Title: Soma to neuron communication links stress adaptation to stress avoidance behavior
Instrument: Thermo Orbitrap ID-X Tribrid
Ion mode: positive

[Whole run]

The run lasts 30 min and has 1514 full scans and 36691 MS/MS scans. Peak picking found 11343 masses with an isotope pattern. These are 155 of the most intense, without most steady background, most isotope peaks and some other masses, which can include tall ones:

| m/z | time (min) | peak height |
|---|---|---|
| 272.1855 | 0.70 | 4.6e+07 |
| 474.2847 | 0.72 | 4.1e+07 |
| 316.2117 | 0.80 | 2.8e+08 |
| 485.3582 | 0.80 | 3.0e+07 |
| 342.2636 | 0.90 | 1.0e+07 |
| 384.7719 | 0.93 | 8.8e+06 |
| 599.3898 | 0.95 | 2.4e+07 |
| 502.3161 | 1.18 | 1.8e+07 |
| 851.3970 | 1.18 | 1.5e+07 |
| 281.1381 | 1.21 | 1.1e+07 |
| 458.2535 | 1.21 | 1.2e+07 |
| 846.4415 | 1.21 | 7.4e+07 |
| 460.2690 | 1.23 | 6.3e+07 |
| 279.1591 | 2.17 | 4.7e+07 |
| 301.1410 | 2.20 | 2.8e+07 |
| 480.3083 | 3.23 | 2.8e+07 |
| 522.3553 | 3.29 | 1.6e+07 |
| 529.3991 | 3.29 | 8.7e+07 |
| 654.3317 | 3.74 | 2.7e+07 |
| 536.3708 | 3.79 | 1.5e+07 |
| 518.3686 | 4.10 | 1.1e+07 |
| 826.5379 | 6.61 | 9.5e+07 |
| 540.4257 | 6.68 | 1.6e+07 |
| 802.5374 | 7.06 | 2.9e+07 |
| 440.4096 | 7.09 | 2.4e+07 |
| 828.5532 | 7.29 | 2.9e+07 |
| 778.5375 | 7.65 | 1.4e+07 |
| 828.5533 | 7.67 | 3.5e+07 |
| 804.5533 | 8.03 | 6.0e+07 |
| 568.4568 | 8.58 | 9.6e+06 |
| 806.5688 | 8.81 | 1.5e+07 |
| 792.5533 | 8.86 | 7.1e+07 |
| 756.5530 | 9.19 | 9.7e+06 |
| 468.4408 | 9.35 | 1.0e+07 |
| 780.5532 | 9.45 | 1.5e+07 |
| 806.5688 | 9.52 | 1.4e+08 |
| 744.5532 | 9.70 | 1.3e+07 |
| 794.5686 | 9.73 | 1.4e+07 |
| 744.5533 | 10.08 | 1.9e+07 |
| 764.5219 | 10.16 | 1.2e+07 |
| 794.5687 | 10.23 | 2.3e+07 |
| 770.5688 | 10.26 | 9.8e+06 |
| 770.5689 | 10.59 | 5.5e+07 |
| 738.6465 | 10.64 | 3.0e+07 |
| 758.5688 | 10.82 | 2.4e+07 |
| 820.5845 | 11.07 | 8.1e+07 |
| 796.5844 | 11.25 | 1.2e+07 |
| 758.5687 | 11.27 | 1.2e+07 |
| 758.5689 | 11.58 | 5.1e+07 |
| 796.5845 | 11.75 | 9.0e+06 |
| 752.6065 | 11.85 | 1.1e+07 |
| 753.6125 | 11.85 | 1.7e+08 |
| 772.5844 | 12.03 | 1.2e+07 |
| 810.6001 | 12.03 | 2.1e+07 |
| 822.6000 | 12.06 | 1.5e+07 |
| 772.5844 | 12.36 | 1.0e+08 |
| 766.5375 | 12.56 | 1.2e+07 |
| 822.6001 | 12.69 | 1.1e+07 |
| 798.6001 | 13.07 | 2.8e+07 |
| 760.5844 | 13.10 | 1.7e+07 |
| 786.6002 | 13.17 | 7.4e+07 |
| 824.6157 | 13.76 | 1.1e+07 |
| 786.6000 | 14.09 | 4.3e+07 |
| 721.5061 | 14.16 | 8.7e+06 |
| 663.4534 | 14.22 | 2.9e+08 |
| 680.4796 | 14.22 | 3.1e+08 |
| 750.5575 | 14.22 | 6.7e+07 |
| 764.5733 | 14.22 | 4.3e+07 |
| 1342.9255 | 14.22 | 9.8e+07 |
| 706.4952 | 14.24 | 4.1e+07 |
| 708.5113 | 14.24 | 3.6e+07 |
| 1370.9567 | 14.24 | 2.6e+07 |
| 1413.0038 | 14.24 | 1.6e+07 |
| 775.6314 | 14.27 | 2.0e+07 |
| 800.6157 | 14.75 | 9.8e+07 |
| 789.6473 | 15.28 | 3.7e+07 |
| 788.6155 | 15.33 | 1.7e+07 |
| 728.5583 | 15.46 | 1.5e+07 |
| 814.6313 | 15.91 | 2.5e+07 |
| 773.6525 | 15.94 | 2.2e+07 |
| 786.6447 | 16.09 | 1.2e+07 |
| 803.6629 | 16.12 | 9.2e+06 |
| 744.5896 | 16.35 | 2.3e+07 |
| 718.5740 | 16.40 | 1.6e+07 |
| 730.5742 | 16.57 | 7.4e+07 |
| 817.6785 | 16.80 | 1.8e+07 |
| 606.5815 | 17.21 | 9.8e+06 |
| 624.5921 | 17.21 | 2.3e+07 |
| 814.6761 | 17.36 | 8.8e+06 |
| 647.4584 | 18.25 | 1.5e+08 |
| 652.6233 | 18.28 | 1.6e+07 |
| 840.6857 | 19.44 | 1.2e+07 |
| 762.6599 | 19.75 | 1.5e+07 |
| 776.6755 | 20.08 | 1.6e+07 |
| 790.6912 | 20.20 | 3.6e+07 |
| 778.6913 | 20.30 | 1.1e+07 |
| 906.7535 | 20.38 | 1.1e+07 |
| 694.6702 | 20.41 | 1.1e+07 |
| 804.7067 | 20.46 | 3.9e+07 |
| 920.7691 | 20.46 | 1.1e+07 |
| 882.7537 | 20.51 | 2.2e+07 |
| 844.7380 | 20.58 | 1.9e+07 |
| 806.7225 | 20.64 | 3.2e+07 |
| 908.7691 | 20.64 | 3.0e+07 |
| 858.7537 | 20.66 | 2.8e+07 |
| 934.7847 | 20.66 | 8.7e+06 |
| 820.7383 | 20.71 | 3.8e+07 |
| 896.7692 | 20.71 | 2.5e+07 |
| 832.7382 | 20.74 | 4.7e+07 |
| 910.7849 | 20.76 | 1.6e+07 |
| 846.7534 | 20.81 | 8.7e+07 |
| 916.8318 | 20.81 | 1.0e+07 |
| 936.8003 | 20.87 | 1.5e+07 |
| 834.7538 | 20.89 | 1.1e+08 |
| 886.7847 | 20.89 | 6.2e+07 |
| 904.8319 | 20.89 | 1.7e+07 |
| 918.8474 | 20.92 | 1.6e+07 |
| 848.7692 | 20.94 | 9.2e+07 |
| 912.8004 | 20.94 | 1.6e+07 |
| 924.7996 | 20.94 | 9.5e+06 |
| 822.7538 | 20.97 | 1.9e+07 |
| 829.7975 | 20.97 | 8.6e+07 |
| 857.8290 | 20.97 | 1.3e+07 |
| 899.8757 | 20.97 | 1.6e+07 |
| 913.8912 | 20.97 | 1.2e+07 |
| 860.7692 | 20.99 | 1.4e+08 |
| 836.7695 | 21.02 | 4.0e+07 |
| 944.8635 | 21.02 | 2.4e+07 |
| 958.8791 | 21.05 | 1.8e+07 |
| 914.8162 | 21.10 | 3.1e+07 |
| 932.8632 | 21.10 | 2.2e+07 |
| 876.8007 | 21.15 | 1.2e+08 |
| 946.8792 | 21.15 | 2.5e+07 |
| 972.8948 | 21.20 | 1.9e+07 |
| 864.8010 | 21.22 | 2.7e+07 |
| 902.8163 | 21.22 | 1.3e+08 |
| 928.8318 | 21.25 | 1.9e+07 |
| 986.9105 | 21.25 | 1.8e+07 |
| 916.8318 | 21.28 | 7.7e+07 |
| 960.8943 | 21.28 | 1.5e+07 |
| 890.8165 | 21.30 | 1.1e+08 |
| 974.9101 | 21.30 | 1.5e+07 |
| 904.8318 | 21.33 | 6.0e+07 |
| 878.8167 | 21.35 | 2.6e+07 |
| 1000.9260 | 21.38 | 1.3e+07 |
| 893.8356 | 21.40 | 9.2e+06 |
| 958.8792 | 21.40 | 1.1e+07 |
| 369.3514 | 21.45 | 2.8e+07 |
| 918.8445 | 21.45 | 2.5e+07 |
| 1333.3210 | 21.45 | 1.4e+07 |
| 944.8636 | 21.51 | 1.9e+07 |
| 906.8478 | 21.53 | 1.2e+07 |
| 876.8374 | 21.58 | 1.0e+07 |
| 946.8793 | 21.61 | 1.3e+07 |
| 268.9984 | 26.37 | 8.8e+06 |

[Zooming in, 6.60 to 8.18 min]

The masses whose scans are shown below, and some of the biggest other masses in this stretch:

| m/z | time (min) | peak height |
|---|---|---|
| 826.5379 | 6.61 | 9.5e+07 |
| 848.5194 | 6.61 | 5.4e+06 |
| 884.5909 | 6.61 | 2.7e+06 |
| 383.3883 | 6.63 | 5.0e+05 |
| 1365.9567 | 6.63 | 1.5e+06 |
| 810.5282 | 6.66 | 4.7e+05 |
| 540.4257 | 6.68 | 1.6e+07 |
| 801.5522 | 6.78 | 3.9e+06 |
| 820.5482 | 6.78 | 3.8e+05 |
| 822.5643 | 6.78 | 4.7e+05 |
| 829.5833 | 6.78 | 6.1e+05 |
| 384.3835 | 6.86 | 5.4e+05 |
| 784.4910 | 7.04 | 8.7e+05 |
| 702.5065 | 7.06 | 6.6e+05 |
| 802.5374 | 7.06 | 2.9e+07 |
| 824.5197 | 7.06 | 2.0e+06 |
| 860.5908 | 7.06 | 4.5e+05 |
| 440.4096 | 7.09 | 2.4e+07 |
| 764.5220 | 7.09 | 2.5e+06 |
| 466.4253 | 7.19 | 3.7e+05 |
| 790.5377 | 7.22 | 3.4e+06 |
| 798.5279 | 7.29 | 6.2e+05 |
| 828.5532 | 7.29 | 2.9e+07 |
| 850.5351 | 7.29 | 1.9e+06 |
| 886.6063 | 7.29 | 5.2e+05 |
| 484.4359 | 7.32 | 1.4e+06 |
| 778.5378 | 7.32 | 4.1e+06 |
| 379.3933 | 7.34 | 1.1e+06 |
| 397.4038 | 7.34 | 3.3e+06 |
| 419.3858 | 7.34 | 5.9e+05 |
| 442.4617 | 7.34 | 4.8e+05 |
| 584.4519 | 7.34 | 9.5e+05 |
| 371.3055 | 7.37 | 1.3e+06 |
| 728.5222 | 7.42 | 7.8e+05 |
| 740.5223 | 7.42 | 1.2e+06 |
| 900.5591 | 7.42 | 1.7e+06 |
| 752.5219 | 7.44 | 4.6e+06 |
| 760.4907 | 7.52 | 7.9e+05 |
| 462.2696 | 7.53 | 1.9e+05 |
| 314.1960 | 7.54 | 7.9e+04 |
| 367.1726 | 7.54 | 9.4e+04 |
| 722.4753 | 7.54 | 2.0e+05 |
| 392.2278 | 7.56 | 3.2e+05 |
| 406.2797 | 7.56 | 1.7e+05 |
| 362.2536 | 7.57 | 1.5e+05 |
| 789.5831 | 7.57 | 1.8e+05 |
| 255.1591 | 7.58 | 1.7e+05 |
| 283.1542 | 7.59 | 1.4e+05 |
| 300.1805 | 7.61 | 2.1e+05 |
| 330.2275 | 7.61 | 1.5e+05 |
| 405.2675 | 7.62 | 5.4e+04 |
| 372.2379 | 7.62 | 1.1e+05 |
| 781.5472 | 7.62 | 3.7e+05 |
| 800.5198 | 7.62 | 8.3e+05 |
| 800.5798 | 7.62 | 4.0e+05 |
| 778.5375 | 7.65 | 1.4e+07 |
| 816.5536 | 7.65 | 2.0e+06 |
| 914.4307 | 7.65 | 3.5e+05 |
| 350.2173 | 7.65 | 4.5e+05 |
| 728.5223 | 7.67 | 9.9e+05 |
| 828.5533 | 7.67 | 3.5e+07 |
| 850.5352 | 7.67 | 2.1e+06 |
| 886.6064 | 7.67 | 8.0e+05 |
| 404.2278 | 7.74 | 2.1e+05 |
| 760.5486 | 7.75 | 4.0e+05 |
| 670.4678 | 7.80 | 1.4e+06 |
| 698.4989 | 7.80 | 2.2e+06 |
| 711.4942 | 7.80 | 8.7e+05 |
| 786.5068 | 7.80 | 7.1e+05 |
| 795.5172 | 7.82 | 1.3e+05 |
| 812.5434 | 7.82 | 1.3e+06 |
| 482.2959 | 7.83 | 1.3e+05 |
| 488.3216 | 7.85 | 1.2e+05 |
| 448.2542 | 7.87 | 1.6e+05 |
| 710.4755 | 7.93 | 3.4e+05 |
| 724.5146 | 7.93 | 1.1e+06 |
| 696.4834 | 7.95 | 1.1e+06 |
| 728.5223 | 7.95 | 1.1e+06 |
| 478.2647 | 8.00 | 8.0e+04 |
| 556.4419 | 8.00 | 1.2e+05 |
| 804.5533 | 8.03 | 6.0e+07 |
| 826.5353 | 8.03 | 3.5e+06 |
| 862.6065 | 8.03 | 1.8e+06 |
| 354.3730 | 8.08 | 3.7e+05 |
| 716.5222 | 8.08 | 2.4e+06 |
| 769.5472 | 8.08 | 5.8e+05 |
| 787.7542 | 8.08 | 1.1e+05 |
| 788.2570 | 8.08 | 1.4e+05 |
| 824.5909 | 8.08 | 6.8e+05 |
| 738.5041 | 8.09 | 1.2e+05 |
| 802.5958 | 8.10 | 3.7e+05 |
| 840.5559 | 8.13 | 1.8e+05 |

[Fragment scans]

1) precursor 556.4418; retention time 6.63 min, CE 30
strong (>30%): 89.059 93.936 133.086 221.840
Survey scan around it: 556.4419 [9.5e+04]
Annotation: Likely formula C28H58O9 ([M+NH4]+, ion C28H62NO9+). Likely class: Organooxygen compounds.
Peak assignments: 89.059 C4H9O2+; 133.086 C6H13O3+
Chance of each structure for C28H58O9 [M+NH4]+: Octaethylene glycol monododecyl ether, CCCCCCCCCCCCOCCOCCOCCOCCOCCOCCOCCOCCO, p=0.30; CCCCCCOCCOCCOCCOCCOCCOCCOCCOCCOCCCCCC, p=0.06; CCCCCCCOCCOCCOCCOCCOCCOCCOCCOCCOCCCCC, p=0.05; not listed, p=0.59

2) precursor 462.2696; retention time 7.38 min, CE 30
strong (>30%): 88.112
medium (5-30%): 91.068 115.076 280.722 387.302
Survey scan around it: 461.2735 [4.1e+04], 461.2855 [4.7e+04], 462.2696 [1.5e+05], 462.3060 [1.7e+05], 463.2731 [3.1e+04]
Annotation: Low-mass fragments fit 88.112 C5H14N+. Tentative formulas, best first: C22H40NO9+, score 0.16. The spectrum may be mixed.

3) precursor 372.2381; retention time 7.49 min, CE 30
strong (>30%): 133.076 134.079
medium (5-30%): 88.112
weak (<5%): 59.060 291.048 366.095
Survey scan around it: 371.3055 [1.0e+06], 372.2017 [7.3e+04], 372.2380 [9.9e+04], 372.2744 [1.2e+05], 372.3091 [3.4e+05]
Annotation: Low-mass fragments fit 133.076 C8H9N2+, 88.112 C5H14N+. The spectrum may be mixed.

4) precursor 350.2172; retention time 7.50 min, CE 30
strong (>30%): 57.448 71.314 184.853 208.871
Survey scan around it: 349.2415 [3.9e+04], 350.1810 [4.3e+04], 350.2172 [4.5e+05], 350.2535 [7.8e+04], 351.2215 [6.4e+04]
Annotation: Tentative composition C16H32NO7+. This ion alone may not settle the call. Some main peaks are unassigned, so the spectrum may be mixed.

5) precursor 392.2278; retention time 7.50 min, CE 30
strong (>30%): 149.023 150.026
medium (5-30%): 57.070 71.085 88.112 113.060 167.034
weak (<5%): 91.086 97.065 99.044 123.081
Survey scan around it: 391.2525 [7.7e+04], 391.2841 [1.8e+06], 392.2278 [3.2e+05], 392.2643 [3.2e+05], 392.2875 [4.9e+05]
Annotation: Tentative composition C18H34NO8+. This spectrum alone may not be enough to confirm it. The spectrum may be mixed.
Peak assignments: 57.070 C4H9+; 71.085 C5H11+; 97.065 C6H9O+; 99.044 C5H7O2+; 113.060 C6H9O2+; 123.081 C8H11O+; 149.023 C8H5O3+; 167.034 C8H7O4+

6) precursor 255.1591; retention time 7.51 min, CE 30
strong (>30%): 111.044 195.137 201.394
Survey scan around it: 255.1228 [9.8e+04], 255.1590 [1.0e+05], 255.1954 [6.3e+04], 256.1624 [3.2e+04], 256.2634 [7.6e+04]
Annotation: Tentative composition C14H23O4+. This scan alone may not settle the call. The spectrum may be mixed.
Peak assignments: 111.044 C6H7O2+; 195.137 C12H19O2+ (loss of C2H4O2)

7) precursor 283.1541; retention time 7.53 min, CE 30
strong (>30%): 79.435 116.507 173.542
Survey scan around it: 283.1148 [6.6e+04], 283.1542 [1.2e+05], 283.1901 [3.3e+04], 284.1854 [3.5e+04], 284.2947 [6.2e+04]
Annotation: Tentative composition C15H23O5+. This scan alone may not settle the call. Some main peaks are unassigned, so the spectrum may be mixed. The spectrum may be mixed.

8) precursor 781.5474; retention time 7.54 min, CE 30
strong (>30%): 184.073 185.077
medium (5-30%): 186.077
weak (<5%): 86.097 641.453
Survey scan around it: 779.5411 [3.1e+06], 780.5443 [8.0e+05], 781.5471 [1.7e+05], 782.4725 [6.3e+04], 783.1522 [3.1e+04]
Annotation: The ion is C43H78N2O8P+. This ion alone may not settle the call.
Peak assignments: 184.073 C5H15NO4P+

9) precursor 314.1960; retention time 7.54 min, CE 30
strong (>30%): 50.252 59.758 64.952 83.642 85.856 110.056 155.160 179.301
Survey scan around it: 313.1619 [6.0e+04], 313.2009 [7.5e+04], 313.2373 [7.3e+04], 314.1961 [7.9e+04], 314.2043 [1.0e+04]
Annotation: Tentative composition C16H28NO5+. This ion alone may not settle the call. Some main peaks are unassigned, so the spectrum may be mixed. The spectrum may be mixed.

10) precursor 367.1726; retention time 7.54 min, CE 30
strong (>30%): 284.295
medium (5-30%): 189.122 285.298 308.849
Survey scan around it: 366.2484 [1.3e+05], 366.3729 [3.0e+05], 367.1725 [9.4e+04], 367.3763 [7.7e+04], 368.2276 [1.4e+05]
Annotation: Tentative composition C17H28NaO7+. This ion alone may not settle the call. The spectrum may be mixed.

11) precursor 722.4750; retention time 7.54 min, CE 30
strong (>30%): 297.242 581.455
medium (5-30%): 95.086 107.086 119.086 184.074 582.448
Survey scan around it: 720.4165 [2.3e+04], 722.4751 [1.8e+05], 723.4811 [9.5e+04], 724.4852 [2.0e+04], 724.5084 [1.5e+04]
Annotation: The ion is C40H69NO8P+. Likely class: Glycerophospholipids.
Peak assignments: 95.086 C7H11+; 107.086 C8H11+; 119.086 C9H11+; 297.242 C18H33O3+; 581.455 C38H61O4+

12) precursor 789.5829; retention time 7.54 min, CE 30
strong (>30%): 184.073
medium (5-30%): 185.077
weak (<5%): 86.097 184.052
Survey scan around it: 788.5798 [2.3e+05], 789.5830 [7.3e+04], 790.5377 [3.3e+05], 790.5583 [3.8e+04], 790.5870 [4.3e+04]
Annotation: Tentative composition C43H83NO9P+.

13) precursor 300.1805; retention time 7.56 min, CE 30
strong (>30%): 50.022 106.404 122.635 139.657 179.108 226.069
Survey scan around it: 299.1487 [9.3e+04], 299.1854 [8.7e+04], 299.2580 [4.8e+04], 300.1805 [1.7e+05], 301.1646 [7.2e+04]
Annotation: Tentative composition C15H26NO5+. This scan alone may not settle the call. Some main peaks are unassigned, so the spectrum may be mixed.

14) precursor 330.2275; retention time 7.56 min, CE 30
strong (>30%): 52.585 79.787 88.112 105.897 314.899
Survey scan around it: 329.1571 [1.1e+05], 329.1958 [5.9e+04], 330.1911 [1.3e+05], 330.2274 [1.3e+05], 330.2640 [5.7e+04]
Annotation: Tentative composition C17H32NO5+. Some main peaks are unassigned, so the spectrum may be mixed. The spectrum may be mixed.

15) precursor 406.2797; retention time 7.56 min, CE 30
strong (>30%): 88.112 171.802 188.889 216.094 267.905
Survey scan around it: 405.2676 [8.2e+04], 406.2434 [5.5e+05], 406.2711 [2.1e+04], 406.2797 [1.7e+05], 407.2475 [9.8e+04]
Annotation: Tentative composition C20H40NO7+. This ion alone may not settle the call. The spectrum may be mixed.

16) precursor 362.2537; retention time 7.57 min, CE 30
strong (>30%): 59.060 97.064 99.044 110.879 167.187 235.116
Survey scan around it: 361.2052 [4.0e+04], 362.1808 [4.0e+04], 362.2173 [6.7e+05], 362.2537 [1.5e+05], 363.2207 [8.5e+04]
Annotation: Tentative composition C18H36NO6+. The spectrum may be mixed.

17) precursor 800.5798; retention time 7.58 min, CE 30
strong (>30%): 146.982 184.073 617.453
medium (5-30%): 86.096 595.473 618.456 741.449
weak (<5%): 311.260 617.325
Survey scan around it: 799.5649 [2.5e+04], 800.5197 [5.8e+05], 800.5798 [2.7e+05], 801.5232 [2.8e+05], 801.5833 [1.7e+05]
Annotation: Likely formula C44H82NO9P ([M+H]+, ion C44H83NO9P+). Likely class: Glycerophospholipids. The spectrum may be mixed.
Peak assignments: 86.096 C5H12N+; 184.073 C5H15NO4P+; 617.453 C34H66O7P+

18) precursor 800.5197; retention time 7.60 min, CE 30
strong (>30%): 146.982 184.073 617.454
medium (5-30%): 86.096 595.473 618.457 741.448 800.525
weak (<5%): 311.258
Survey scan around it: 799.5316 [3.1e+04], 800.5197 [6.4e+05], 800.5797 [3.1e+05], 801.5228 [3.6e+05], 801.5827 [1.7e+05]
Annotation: The ion is C44H76NNaO8P+. Likely class: Glycerophospholipids.
Peak assignments: 86.096 C5H12N+; 146.982 C2H5NaO4P+; 800.525 C44H76NNaO8P+ precursor

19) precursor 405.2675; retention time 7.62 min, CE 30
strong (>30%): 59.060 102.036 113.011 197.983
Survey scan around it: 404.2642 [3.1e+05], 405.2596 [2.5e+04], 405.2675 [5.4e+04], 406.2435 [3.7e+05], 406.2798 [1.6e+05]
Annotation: Tentative composition C20H38NO7+. What was isolated is the M+1 isotope of that ion. The spectrum may be mixed.

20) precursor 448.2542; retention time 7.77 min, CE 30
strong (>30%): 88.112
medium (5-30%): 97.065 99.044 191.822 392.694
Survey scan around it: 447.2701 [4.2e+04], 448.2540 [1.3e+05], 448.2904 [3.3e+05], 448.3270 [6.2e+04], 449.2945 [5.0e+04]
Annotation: Low-mass fragments fit 99.044 C5H7O2+, 97.065 C6H9O+, 88.112 C5H14N+. The spectrum may be mixed.

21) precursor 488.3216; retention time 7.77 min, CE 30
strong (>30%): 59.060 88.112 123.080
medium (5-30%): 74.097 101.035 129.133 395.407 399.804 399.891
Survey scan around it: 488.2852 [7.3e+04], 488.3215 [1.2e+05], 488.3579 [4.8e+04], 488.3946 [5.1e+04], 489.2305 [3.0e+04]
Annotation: Low-mass fragments fit 123.080 C8H11O+, 101.035 C3H5N2O2+, 88.112 C5H14N+, 74.097 C4H12N+, 59.060 C2H7N2+. The spectrum may be mixed.

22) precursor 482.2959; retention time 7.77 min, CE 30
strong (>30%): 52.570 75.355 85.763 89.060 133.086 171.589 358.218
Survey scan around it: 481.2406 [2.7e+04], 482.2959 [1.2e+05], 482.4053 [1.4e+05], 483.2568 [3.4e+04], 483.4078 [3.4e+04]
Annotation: The ion is C22H44NO10+. This scan alone may not settle the call. The spectrum may be mixed.

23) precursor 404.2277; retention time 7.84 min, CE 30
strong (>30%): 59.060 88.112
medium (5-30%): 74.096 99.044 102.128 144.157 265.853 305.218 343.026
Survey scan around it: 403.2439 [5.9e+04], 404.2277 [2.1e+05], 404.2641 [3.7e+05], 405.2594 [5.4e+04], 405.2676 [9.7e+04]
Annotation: Low-mass fragments fit 99.044 C5H7O2+, 88.112 C5H14N+, 59.060 C2H7N2+. The spectrum may be mixed.

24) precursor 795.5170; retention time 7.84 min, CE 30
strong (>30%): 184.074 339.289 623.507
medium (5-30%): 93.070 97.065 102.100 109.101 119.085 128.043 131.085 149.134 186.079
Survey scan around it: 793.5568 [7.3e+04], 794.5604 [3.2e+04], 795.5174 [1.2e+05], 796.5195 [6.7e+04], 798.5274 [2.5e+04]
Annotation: Low-mass fragments fit 131.085 C10H11+, 119.085 C9H11+, 109.101 C8H13+, 97.065 C6H9O+, 93.070 C7H9+.

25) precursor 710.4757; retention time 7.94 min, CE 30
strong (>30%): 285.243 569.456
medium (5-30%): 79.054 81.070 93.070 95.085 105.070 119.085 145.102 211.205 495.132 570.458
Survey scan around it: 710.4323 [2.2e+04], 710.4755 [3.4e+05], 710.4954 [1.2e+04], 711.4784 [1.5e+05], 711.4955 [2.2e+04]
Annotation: Fragments are those of a phosphatidylethanolamine. Mass fits PE 34:5, C39H68NO8P, as [M+H]+.
Peak assignments: 79.054 C6H7+; 81.070 C6H9+; 93.070 C7H9+; 95.085 C7H11+; 105.070 C8H9+; 119.085 C9H11+; 211.205 C14H27O+; 569.456 C37H61O4+

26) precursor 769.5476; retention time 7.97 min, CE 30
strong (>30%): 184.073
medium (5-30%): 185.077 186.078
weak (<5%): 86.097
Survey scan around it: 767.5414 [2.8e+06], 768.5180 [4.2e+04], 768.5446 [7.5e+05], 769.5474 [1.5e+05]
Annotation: Tentative composition C42H78N2O8P+. Likely class: Glycerophospholipids.
Peak assignments: 86.097 C5H12N+; 184.073 C5H15NO4P+

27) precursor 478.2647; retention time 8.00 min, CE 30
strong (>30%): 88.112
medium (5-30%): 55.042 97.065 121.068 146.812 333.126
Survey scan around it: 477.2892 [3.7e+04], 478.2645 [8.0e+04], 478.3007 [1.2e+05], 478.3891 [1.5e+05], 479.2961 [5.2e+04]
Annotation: Low-mass fragments fit 97.065 C6H9O+, 88.112 C5H14N+. Tentative formulas, best first: C22H40NO10+, score 0.18. The spectrum may be mixed.

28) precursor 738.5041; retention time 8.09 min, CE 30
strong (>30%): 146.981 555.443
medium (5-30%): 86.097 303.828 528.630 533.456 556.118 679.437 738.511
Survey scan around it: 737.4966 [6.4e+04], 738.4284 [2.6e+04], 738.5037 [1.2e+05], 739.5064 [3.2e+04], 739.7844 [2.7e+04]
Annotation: Tentative composition C39H74NNaO8P+.
Peak assignments: 86.097 C5H12N+; 146.981 C2H5NaO4P+; 533.456 C34H61O4+; 738.511 C39H74NNaO8P+ precursor

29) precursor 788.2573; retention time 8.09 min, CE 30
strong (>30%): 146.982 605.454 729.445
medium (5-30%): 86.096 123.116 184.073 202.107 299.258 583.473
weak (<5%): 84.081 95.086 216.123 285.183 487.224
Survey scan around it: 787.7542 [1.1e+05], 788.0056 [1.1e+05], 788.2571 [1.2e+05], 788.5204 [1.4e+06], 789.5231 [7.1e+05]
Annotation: Low-mass fragments fit 123.116 C9H15+, 86.096 C5H12N+. The spectrum may be mixed.

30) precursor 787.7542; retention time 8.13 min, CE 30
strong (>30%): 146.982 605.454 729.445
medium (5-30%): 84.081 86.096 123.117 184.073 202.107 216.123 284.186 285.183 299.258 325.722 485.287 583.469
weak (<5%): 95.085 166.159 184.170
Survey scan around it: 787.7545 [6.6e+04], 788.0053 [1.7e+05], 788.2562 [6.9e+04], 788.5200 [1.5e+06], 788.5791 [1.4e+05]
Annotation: Low-mass fragments fit 123.117 C9H15+, 86.096 C5H12N+, 84.081 C5H10N+. The spectrum may be mixed.

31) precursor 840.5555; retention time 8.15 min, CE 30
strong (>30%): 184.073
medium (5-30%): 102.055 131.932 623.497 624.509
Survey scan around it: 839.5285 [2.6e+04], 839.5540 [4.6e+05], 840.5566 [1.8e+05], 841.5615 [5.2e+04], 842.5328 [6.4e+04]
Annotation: Formula only (level 4): ion C49H79NO8P+; adduct uncertain.
Peak assignments: 102.055 C4H8NO2+; 184.073 C5H15NO4P+

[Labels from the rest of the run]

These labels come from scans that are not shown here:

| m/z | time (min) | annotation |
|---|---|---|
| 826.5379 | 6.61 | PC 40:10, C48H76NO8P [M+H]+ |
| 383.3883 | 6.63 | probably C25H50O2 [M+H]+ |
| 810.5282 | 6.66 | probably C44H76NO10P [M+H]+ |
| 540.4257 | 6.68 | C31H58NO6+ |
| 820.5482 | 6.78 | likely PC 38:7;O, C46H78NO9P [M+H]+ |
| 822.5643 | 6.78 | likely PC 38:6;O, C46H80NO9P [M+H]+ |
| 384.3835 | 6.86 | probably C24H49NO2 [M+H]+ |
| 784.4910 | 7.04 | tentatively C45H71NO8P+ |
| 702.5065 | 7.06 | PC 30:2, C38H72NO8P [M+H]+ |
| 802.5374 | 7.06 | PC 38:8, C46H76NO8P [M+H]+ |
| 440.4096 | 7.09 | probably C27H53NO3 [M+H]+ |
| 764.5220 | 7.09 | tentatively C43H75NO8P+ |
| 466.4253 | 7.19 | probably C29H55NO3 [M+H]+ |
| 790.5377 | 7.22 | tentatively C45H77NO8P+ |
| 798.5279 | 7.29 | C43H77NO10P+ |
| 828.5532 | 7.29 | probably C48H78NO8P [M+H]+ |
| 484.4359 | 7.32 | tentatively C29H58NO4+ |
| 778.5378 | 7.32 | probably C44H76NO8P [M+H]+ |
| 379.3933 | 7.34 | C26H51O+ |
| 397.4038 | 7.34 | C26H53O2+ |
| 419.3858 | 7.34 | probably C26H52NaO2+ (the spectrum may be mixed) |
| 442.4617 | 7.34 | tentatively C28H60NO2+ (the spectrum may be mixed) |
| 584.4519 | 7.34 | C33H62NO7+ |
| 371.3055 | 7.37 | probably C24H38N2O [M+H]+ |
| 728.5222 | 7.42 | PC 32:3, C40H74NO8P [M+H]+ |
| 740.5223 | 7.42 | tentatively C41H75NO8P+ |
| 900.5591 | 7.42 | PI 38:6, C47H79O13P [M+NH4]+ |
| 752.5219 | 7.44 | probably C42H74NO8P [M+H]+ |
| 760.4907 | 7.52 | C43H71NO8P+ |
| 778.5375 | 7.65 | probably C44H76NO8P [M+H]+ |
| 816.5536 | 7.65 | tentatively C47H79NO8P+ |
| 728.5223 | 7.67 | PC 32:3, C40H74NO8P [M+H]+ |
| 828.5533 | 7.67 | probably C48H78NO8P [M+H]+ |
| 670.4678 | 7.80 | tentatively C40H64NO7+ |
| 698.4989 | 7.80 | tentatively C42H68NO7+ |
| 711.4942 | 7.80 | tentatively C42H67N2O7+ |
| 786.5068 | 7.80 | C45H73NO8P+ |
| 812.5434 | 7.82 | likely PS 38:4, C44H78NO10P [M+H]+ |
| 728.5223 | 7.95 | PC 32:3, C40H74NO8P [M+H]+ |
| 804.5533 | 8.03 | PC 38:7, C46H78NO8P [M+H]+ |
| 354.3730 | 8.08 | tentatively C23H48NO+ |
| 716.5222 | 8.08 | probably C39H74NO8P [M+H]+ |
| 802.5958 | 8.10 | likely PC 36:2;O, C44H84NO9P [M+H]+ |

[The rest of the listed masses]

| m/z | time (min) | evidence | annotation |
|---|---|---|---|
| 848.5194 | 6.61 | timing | probably [M+Na]+ of the molecule that gives 826.5379 (PC 40:10) |
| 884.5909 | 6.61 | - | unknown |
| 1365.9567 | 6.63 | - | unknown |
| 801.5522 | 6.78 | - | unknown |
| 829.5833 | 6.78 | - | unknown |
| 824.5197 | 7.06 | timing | probably [M+Na]+ of the molecule that gives 802.5374 (PC 38:8) |
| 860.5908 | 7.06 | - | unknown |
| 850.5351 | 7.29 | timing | probably [M+Na]+ of the molecule that gives 828.5532 (C48H78NO8P) |
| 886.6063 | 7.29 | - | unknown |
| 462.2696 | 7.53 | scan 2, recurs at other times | unknown (perhaps background, or a peak's tail) |
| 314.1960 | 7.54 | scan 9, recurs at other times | tentatively C16H28NO5+ (the spectrum may be mixed) (perhaps background, or a peak's tail) |
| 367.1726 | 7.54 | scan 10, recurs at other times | tentatively C17H28NaO7+ (the spectrum may be mixed) (perhaps background, or a peak's tail) |
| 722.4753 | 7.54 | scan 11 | C40H69NO8P+ |
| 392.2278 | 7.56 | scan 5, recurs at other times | tentatively C18H34NO8+ (the spectrum may be mixed) (perhaps background, or a peak's tail) |
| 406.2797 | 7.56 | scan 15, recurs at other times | tentatively C20H40NO7+ (the spectrum may be mixed) (perhaps background, or a peak's tail) |
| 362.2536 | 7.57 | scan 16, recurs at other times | tentatively C18H36NO6+ (the spectrum may be mixed) (perhaps background, or a peak's tail) |
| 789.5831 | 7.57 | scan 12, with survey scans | probably an isotope peak of 788.5798 |
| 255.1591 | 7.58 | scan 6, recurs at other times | tentatively C14H23O4+ (the spectrum may be mixed) (perhaps background, or a peak's tail) |
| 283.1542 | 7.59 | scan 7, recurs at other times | tentatively C15H23O5+ (the spectrum may be mixed) (perhaps background, or a peak's tail) |
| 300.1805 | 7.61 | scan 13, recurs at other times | tentatively C15H26NO5+ (the spectrum may be mixed) (perhaps background, or a peak's tail) |
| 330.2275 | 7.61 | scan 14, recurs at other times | tentatively C17H32NO5+ (the spectrum may be mixed) (perhaps background, or a peak's tail) |
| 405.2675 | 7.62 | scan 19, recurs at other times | perhaps an isotope peak of C20H38NO7+ (perhaps background, or a peak's tail) |
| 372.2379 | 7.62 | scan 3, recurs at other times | unknown (perhaps background, or a peak's tail) |
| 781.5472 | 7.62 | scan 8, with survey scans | probably an isotope peak of 778.5375, and not the ion that its scan alone suggests |
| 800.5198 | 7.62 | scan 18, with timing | probably [M+Na]+ of the molecule that gives 778.5375 (C44H76NO8P) |
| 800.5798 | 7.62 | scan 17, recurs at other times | probably C44H82NO9P [M+H]+ (the spectrum may be mixed) (perhaps background, or a peak's tail) |
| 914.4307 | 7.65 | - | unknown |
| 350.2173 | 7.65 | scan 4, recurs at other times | tentatively C16H32NO7+ (the spectrum may be mixed) (perhaps background, or a peak's tail) |
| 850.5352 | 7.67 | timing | probably [M+Na]+ of the molecule that gives 828.5533 (C48H78NO8P) |
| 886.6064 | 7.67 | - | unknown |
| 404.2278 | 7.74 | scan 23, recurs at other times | unknown (perhaps background, or a peak's tail) |
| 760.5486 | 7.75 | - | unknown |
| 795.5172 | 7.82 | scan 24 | unknown |
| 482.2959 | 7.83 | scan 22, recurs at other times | probably C22H44NO10+ (the spectrum may be mixed) (perhaps background, or a peak's tail) |
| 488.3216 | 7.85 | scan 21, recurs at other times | unknown (perhaps background, or a peak's tail) |
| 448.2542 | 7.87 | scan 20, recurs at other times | unknown (perhaps background, or a peak's tail) |
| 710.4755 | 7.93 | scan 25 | PE 34:5, C39H68NO8P [M+H]+ |
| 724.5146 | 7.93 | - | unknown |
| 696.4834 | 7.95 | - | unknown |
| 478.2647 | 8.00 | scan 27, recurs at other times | unknown (perhaps background, or a peak's tail) |
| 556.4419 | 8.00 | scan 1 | probably C28H58O9 [M+NH4]+ |
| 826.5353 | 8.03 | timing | probably [M+Na]+ of the molecule that gives 804.5533 (PC 38:7) |
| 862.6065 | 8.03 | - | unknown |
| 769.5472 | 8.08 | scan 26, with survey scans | probably an isotope peak of 766.5374, and not the ion that its scan alone suggests |
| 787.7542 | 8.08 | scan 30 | unknown |
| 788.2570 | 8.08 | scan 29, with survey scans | probably an isotope peak of 787.7542 |
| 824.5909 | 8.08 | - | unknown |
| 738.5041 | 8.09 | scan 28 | tentatively C39H74NNaO8P+ |
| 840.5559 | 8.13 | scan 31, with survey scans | probably an isotope peak of 839.5544, and not the ion that its scan alone suggests |

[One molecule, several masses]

- At 6.61 min, 2 masses probably come from one molecule, PC 40:10 (C48H76NO8P): 826.5379 [M+H]+ and 848.5194 [M+Na]+.
- At 7.06 min, 2 masses probably come from one molecule, PC 38:8 (C46H76NO8P): 802.5374 [M+H]+ and 824.5197 [M+Na]+.
- At 7.29 min, 2 masses probably come from one molecule, C48H78NO8P: 828.5532 [M+H]+ and 850.5351 [M+Na]+.
- At 7.65 min, 2 masses probably come from one molecule, C44H76NO8P: 778.5375 [M+H]+ and 800.5198 [M+Na]+.
- At 7.67 min, 2 masses probably come from one molecule, C48H78NO8P: 828.5533 [M+H]+ and 850.5352 [M+Na]+.
- At 8.03 min, 2 masses probably come from one molecule, PC 38:7 (C46H78NO8P): 804.5533 [M+H]+ and 826.5353 [M+Na]+.